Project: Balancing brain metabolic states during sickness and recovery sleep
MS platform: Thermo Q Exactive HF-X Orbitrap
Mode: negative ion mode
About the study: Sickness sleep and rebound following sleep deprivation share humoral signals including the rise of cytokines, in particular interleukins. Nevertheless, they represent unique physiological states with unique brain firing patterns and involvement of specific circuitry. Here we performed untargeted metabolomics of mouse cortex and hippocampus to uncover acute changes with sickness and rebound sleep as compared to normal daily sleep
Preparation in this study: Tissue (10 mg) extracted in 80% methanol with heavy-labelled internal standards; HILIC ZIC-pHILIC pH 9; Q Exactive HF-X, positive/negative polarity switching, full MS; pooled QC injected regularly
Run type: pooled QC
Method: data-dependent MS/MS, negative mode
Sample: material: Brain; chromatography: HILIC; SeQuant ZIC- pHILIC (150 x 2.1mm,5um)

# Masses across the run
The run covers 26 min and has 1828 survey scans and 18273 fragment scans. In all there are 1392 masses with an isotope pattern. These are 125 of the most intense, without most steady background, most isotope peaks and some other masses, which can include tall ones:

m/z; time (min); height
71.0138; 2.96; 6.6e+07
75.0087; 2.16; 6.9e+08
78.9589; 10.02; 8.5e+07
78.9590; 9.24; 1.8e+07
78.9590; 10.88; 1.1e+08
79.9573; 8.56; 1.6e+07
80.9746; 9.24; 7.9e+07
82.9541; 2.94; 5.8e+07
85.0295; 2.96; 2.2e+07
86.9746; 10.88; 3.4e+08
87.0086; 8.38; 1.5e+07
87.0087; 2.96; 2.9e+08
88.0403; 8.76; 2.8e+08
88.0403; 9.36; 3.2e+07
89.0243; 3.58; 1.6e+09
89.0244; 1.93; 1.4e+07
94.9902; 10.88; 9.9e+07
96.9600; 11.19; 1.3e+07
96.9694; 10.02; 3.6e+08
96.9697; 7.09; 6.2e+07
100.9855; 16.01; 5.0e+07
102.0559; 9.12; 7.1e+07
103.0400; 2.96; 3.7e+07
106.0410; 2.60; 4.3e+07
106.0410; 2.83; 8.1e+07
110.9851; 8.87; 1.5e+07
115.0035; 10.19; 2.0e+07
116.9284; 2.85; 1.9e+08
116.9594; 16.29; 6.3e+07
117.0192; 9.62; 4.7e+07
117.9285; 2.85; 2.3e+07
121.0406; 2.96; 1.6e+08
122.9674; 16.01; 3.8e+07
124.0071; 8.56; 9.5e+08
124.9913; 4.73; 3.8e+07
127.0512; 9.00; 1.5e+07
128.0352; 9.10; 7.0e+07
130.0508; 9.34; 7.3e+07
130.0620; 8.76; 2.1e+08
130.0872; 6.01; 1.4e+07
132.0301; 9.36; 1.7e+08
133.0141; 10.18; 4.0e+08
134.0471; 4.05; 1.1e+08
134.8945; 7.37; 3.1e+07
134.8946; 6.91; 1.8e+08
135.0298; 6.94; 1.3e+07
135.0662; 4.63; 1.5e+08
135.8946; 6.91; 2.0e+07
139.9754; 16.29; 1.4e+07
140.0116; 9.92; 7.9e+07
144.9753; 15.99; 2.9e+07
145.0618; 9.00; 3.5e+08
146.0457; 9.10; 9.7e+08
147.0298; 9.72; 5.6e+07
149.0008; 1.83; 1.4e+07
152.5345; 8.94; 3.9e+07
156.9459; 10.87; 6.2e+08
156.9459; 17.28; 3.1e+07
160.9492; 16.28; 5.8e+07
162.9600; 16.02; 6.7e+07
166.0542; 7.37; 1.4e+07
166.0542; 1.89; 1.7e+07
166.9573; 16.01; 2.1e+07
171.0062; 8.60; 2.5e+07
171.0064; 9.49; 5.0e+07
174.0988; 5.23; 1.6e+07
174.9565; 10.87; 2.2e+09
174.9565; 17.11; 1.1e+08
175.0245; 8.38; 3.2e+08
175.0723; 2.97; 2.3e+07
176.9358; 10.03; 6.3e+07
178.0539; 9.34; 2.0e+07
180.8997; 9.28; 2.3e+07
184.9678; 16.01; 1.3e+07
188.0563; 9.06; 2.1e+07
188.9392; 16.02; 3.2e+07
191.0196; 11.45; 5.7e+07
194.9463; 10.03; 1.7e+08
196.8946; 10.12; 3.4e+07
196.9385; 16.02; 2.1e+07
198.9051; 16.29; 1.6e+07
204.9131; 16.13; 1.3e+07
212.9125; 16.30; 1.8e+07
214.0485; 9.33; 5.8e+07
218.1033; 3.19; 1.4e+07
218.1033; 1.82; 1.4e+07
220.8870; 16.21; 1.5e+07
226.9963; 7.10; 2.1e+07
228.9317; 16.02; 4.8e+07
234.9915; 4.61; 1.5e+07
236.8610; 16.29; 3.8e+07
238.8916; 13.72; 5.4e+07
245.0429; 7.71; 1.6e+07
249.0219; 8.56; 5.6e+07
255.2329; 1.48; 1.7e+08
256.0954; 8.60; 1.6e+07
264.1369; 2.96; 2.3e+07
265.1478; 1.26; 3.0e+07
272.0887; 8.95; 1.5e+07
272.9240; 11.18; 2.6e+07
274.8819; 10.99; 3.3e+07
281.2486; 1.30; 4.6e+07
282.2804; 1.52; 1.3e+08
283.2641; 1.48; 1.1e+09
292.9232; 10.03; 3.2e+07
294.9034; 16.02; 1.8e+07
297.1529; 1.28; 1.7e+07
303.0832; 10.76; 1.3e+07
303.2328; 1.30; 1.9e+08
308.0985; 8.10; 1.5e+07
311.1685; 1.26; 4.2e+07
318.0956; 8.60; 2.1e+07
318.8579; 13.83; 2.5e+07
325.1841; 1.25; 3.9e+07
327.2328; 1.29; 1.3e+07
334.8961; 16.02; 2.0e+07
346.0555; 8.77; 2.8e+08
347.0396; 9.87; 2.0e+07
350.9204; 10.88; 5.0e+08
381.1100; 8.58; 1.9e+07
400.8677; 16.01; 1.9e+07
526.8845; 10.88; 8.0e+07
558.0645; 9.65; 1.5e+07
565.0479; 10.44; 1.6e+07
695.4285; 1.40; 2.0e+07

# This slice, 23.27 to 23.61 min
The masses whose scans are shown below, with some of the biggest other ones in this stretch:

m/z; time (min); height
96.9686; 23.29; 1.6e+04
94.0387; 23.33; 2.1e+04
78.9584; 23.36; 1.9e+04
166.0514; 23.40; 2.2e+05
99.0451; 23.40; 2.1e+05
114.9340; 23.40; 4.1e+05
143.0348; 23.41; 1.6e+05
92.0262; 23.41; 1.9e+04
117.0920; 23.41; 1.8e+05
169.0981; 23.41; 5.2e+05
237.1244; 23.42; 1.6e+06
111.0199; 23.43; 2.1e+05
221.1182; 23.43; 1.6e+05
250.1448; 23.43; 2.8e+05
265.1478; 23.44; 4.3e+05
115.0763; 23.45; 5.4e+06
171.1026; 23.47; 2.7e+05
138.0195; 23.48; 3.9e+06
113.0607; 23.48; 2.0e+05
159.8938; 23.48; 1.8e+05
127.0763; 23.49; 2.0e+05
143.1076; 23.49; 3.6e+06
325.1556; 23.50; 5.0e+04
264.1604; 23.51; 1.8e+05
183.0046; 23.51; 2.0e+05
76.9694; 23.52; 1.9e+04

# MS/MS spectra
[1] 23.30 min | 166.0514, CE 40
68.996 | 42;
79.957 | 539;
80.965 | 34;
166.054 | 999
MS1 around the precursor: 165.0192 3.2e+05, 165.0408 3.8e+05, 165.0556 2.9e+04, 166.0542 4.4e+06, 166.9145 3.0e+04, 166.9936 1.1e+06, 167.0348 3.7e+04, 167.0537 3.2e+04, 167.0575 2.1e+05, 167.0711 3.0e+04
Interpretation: C5H12NO3S-; most likely C5H13NO3S as [M-H]-. No structure assigned.
Fragment ions:
  166.054 C5H12NO3S- precursor
  80.965 HO3S- (loss of C5H11N)
Ranked candidates for C5H13NO3S [M-H]-:
  0.05 5-aminopentane-1-sulfonic acid, NCCCCCS(=O)(=O)O
  0.05 2-(propylamino)ethanesulfonic acid, CCCNCCS(=O)(=O)O
  0.04 2-methyl-1-(methylamino)propane-1-sulfonic acid, CNC(C(C)C)S(=O)(=O)O
  0.04 3-amino-2-methylbutane-2-sulfonic acid, CC(N)C(C)(C)S(=O)(=O)O
  0.82 not listed

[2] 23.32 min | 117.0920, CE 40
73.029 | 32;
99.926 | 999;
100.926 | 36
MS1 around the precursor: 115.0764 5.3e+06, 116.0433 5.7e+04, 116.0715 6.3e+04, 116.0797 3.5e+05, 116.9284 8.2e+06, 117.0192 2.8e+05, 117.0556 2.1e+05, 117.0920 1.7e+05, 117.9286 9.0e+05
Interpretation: Best ion formula, uncertain: C6H13O2-. The spectrum may be mixed.

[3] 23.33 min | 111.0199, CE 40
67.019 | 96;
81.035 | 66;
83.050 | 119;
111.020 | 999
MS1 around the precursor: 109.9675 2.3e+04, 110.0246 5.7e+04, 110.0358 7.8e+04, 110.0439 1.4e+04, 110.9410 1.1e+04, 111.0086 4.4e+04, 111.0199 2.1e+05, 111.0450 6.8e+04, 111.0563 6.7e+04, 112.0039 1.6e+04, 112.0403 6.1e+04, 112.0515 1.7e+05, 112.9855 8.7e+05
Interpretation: C4H3N2O2-; most likely C4H4N2O2 as [M-H]-. No structure assigned.

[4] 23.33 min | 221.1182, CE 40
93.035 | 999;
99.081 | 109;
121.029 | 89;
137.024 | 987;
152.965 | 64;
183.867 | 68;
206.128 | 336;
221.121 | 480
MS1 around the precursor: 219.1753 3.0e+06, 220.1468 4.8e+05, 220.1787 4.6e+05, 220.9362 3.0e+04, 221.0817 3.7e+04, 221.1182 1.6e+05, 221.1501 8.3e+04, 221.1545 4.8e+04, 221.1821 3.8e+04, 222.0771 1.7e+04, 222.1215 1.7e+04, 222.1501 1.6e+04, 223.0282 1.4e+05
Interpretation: Tentatively Hexyl salicylate, CCCCCCOC(=O)c1ccccc1O or a related isomer (C13H18O3, [M-H]-). Likely class: Benzene and substituted derivatives. The spectrum may be mixed.
Fragment ions:
  137.024 C7H5O3- (loss of C6H12)
  121.029 C7H5O2-
  99.081 C6H11O-
  93.035 C6H5O-
Ranked candidates for C13H18O3 [M-H]-:
  0.41 Hexyl salicylate, CCCCCCOC(=O)c1ccccc1O
  0.59 not listed

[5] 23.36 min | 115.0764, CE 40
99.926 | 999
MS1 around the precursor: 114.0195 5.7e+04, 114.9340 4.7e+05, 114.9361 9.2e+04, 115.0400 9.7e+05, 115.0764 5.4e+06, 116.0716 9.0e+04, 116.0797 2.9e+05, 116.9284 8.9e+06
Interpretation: Best ion formula, uncertain: C6H11O2-. Some main peaks are unassigned, so the spectrum may be mixed.

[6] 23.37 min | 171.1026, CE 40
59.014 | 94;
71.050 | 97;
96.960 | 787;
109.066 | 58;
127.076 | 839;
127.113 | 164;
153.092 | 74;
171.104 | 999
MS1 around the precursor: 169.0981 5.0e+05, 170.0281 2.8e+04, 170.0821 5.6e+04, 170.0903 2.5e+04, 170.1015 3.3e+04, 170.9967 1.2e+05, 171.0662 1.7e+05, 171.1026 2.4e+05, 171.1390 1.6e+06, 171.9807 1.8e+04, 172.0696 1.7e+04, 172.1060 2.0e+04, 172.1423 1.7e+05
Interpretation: Best ion formula, uncertain: C9H15O3-. The spectrum may be mixed.
Fragment ions:
  171.104 C9H15O3- precursor
  153.092 C9H13O2- (loss of H2O)
  127.113 C8H15O- (loss of CO2)
  127.076 C7H11O2- (loss of C2H4O)
  109.066 C7H9O- (loss of C2H6O2)
  71.050 C4H7O-
  59.014 C2H3O2-

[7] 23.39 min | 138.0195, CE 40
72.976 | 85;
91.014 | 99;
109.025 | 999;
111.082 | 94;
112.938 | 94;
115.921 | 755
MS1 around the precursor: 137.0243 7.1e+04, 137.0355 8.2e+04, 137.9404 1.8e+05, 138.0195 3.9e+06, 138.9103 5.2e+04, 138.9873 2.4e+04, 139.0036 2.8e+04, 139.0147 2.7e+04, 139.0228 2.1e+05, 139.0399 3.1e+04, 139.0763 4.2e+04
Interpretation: C6H4NO3-; most likely C6H5NO3 as [M-H]-. No structure assigned. Some main peaks are unassigned, so the spectrum may be mixed.

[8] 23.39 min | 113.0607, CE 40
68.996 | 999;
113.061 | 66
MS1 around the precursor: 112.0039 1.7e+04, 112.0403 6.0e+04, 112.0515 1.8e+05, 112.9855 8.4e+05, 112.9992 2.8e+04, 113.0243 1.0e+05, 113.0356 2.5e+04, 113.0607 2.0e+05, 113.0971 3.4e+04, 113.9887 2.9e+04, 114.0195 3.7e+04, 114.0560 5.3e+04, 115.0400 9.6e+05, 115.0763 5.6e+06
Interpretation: C6H9O2-; most likely C6H10O2 as [M-H]-. No structure assigned. Some main peaks are unassigned, so the spectrum may be mixed. The spectrum may be mixed.

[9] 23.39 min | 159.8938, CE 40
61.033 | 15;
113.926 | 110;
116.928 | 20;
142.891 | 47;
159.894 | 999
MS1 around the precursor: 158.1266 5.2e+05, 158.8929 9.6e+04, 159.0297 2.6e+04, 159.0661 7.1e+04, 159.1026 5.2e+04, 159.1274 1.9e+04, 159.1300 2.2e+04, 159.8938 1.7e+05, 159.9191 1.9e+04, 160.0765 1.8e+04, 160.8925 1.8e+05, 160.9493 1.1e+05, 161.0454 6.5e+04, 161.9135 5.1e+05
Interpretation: Reads as inorganic or metal-containing ion.

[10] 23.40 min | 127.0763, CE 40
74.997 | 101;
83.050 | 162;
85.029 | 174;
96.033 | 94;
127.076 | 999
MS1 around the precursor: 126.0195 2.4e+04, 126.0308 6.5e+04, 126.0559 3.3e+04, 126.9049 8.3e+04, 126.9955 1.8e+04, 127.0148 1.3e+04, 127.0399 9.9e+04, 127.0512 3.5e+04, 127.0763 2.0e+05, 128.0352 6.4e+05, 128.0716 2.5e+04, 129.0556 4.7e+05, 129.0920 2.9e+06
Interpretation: C7H11O2-; most likely C7H12O2 as [M-H]-. No structure assigned. The spectrum may be mixed.
Fragment ions:
  127.076 C7H11O2- precursor
  85.029 C4H5O2- (loss of C3H6)
  83.050 C5H7O- (loss of C2H4O)
Ranked candidates for C7H12O2 [M-H]-:
  0.18 2-heptenoic acid, CCCCC=CC(=O)O
  0.14 Cyclohexanecarboxylic acid, O=C(O)C1CCCCC1
  0.05 4-Heptenoic acid, CCC=CCCC(=O)O
  0.63 not listed

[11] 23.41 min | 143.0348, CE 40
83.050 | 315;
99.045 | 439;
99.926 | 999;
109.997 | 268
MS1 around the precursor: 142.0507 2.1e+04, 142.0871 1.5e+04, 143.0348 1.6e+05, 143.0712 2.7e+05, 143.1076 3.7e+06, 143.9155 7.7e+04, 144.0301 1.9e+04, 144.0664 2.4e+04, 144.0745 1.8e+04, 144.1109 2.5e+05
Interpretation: Ion formula C6H7O4-; adduct and structure open. The spectrum may be mixed.

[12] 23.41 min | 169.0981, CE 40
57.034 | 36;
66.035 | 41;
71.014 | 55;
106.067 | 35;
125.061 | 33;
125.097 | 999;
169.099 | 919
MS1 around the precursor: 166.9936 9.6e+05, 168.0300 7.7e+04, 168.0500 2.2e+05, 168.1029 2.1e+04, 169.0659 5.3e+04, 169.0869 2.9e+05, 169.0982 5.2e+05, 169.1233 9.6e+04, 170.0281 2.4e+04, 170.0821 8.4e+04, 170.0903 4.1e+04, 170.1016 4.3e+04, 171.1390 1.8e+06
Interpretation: Ion formula C8H13N2O2-; adduct and structure open.

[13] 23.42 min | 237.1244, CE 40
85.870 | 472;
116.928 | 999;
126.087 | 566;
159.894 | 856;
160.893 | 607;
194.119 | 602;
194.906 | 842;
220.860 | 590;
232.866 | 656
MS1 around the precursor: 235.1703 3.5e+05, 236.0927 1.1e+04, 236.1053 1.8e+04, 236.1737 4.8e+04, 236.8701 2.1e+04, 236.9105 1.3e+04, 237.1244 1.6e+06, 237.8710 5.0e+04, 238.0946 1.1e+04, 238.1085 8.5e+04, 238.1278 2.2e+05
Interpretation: Best ion formula, uncertain: C12H17N2O3-. A better scan would help confirm this. Some main peaks are unassigned, so the spectrum may be mixed.

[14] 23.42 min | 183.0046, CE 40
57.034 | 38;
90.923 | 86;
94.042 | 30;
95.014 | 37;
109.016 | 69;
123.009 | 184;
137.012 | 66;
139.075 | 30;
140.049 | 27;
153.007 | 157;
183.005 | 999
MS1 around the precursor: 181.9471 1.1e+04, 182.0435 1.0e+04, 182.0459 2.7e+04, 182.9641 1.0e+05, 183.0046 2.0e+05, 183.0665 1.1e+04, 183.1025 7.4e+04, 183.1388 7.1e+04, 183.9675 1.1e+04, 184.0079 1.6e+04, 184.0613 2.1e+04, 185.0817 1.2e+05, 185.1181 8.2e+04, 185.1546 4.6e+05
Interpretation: C6H3N2O5-; most likely C6H4N2O5 as [M-H]-. No structure assigned. The spectrum may be mixed.

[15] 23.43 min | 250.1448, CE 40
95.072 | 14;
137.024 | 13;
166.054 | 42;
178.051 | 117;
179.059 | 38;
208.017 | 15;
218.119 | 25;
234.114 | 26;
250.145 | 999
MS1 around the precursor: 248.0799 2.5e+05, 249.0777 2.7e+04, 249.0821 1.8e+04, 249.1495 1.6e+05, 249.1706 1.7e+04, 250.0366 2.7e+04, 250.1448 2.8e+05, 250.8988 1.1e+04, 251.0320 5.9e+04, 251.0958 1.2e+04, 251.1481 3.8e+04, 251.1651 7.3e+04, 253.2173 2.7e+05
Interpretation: C14H20NO3-; most likely C14H21NO3 as [M-H]-. No structure assigned.
Fragment ions:
  250.145 C14H20NO3- precursor
  234.114 C13H16NO3- (loss of CH4)
  218.119 C13H16NO2- (loss of CH4O)
  179.059 C9H9NO3-•
  178.051 C9H8NO3- (loss of C5H12)
  137.024 C7H5O3-

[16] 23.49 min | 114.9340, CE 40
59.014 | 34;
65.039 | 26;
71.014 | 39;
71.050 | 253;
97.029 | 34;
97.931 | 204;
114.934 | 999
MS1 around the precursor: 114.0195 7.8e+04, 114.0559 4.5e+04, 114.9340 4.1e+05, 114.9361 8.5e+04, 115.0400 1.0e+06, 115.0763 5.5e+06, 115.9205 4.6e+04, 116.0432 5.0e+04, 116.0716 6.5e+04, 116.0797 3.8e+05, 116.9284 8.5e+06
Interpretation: No confident formula. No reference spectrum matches. The spectrum may be mixed.

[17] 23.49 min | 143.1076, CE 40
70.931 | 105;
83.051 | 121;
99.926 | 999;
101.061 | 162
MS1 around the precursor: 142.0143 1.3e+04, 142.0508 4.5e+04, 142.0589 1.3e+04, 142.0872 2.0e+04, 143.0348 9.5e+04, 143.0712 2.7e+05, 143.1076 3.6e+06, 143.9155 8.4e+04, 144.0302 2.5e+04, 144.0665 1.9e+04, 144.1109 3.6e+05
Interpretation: C8H15O2-; most likely C8H16O2 as [M-H]-. No structure assigned. Some main peaks are unassigned, so the spectrum may be mixed.

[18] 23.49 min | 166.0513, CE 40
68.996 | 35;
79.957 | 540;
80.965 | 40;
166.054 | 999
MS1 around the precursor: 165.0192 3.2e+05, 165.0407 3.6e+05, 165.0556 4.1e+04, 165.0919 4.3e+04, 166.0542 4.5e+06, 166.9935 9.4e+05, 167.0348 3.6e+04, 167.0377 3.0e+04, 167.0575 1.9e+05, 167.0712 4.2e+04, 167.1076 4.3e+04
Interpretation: C5H12NO3S-; most likely C5H13NO3S as [M-H]-. No structure assigned. Likely class: Organic sulfonic acids and derivatives.
Fragment ions:
  166.054 C5H12NO3S- precursor
  80.965 HO3S- (loss of C5H11N)
Ranked candidates for C5H13NO3S [M-H]-:
  0.05 5-aminopentane-1-sulfonic acid, NCCCCCS(=O)(=O)O
  0.05 2-(propylamino)ethanesulfonic acid, CCCNCCS(=O)(=O)O
  0.04 2-methyl-1-(methylamino)propane-1-sulfonic acid, CNC(C(C)C)S(=O)(=O)O
  0.04 3-amino-2-methylbutane-2-sulfonic acid, CC(N)C(C)(C)S(=O)(=O)O
  0.82 not listed

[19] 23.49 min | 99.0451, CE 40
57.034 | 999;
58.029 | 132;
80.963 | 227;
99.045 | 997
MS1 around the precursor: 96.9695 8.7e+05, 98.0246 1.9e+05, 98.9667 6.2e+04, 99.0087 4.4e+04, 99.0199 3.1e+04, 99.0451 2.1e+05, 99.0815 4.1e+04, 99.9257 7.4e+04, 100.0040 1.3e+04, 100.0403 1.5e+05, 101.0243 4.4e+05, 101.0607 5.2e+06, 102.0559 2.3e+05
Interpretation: C5H7O2-; most likely C5H8O2 as [M-H]-. No structure assigned.
Fragment ions:
  99.045 C5H7O2- precursor
  57.034 C3H5O- (loss of C2H2O)

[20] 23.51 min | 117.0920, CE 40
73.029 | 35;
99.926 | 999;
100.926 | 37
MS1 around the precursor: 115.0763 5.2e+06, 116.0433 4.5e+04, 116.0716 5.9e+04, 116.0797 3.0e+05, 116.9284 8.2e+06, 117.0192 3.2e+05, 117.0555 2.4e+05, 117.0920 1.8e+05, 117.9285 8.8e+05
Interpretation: Best ion formula, uncertain: C6H13O2-. The spectrum may be mixed.

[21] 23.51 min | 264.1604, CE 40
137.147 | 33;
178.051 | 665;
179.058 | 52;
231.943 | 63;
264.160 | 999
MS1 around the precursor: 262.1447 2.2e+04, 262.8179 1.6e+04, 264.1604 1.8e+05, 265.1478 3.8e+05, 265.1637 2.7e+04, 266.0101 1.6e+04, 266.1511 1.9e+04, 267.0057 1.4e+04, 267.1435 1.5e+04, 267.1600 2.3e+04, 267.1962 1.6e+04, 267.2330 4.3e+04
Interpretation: C15H22NO3-; most likely C15H23NO3 as [M-H]-. No structure assigned.
Fragment ions:
  264.160 C15H22NO3- precursor
  178.051 C9H8NO3- (loss of C6H14)

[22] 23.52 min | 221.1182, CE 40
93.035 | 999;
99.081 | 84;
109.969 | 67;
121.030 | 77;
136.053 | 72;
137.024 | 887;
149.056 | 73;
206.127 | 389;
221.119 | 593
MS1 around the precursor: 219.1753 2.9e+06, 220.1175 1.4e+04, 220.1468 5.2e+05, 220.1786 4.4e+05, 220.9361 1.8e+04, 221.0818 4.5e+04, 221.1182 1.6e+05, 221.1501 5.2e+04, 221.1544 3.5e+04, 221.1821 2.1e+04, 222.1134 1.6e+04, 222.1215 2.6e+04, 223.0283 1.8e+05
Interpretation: Tentatively Hexyl salicylate, CCCCCCOC(=O)c1ccccc1O or a related isomer (C13H18O3, [M-H]-). Likely class: Benzene and substituted derivatives. The spectrum may be mixed.
Fragment ions:
  221.119 C13H17O3- precursor
  137.024 C7H5O3- (loss of C6H12)
  121.030 C7H5O2-
  99.081 C6H11O-
  93.035 C6H5O-
Ranked candidates for C13H18O3 [M-H]-:
  0.41 Hexyl salicylate, CCCCCCOC(=O)c1ccccc1O
  0.59 not listed

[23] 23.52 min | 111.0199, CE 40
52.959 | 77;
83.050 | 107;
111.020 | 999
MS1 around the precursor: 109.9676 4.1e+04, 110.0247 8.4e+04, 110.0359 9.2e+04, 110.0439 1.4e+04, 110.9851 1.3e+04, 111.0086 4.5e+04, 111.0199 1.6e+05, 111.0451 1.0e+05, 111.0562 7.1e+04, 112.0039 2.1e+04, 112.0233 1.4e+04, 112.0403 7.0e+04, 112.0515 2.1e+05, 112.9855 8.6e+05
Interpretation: Ion formula C4H3N2O2-; adduct and structure open. A better scan would help confirm this. The spectrum may be mixed.

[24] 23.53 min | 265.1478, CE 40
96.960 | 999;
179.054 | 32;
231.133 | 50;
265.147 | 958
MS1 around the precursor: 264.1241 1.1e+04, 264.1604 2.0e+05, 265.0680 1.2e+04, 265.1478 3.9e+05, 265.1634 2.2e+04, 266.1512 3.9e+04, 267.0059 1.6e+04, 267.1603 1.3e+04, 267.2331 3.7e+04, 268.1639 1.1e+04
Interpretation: Tentatively Dodecyl sulfate, CCCCCCCCCCCCOS(=O)(=O)O or a related isomer (C12H26O4S, [M-H]-).
Fragment ions:
  265.147 C12H25O4S- precursor
  96.960 HO4S-

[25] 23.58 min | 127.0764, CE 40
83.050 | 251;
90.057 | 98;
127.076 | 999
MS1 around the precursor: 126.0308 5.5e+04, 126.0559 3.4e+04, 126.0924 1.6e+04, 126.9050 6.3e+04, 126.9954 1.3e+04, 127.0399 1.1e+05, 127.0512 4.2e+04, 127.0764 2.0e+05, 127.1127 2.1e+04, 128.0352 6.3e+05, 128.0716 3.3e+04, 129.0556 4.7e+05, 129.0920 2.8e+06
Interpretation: C7H11O2-; most likely C7H12O2 as [M-H]-. No structure assigned. A better scan would help confirm this. The spectrum may be mixed.
Fragment ions:
  127.076 C7H11O2- precursor
  83.050 C5H7O- (loss of C2H4O)

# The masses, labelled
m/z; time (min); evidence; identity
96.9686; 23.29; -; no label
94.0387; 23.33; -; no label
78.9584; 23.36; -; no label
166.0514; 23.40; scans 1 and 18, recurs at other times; probably C5H13NO3S [M-H]- (perhaps background, or a peak's tail)
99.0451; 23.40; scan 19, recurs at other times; probably C5H8O2 [M-H]- (perhaps background, or a peak's tail)
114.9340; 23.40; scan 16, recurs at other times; no label (perhaps background, or a peak's tail)
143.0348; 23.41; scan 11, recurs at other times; probably C6H7O4- (the spectrum may be mixed) (perhaps background, or a peak's tail)
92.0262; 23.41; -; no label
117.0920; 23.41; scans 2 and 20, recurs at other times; tentatively C6H13O2- (the spectrum may be mixed) (perhaps background, or a peak's tail)
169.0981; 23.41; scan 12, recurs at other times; probably C8H13N2O2- (perhaps background, or a peak's tail)
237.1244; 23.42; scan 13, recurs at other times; tentatively C12H17N2O3- (the spectrum may be mixed) (perhaps background, or a peak's tail)
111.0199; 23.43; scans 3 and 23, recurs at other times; probably C4H4N2O2 [M-H]- (perhaps background, or a peak's tail)
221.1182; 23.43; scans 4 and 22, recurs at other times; tentatively Hexyl salicylate or an isomer, C13H18O3 [M-H]- (the spectrum may be mixed) (perhaps background, or a peak's tail)
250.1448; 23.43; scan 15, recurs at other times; probably C14H21NO3 [M-H]- (perhaps background, or a peak's tail)
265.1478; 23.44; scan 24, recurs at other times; tentatively Dodecyl sulfate or an isomer, C12H26O4S [M-H]-, usually a lab contaminant (perhaps background, or a peak's tail)
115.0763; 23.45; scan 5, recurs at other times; tentatively C6H11O2- (the spectrum may be mixed) (perhaps background, or a peak's tail)
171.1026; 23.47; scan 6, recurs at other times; tentatively C9H15O3- (the spectrum may be mixed) (perhaps background, or a peak's tail)
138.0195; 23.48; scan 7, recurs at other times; probably C6H5NO3 [M-H]- (the spectrum may be mixed) (perhaps background, or a peak's tail)
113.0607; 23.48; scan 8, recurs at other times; probably C6H10O2 [M-H]- (the spectrum may be mixed) (perhaps background, or a peak's tail)
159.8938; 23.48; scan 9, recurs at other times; probably an inorganic or metal-containing ion (perhaps background, or a peak's tail)
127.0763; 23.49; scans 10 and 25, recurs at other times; probably C7H12O2 [M-H]- (the spectrum may be mixed) (perhaps background, or a peak's tail)
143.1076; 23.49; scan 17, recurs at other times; probably C8H16O2 [M-H]- (the spectrum may be mixed) (perhaps background, or a peak's tail)
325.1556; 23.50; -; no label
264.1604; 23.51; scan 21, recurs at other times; probably C15H23NO3 [M-H]- (perhaps background, or a peak's tail)
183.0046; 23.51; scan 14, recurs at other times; probably C6H4N2O5 [M-H]- (the spectrum may be mixed) (perhaps background, or a peak's tail)
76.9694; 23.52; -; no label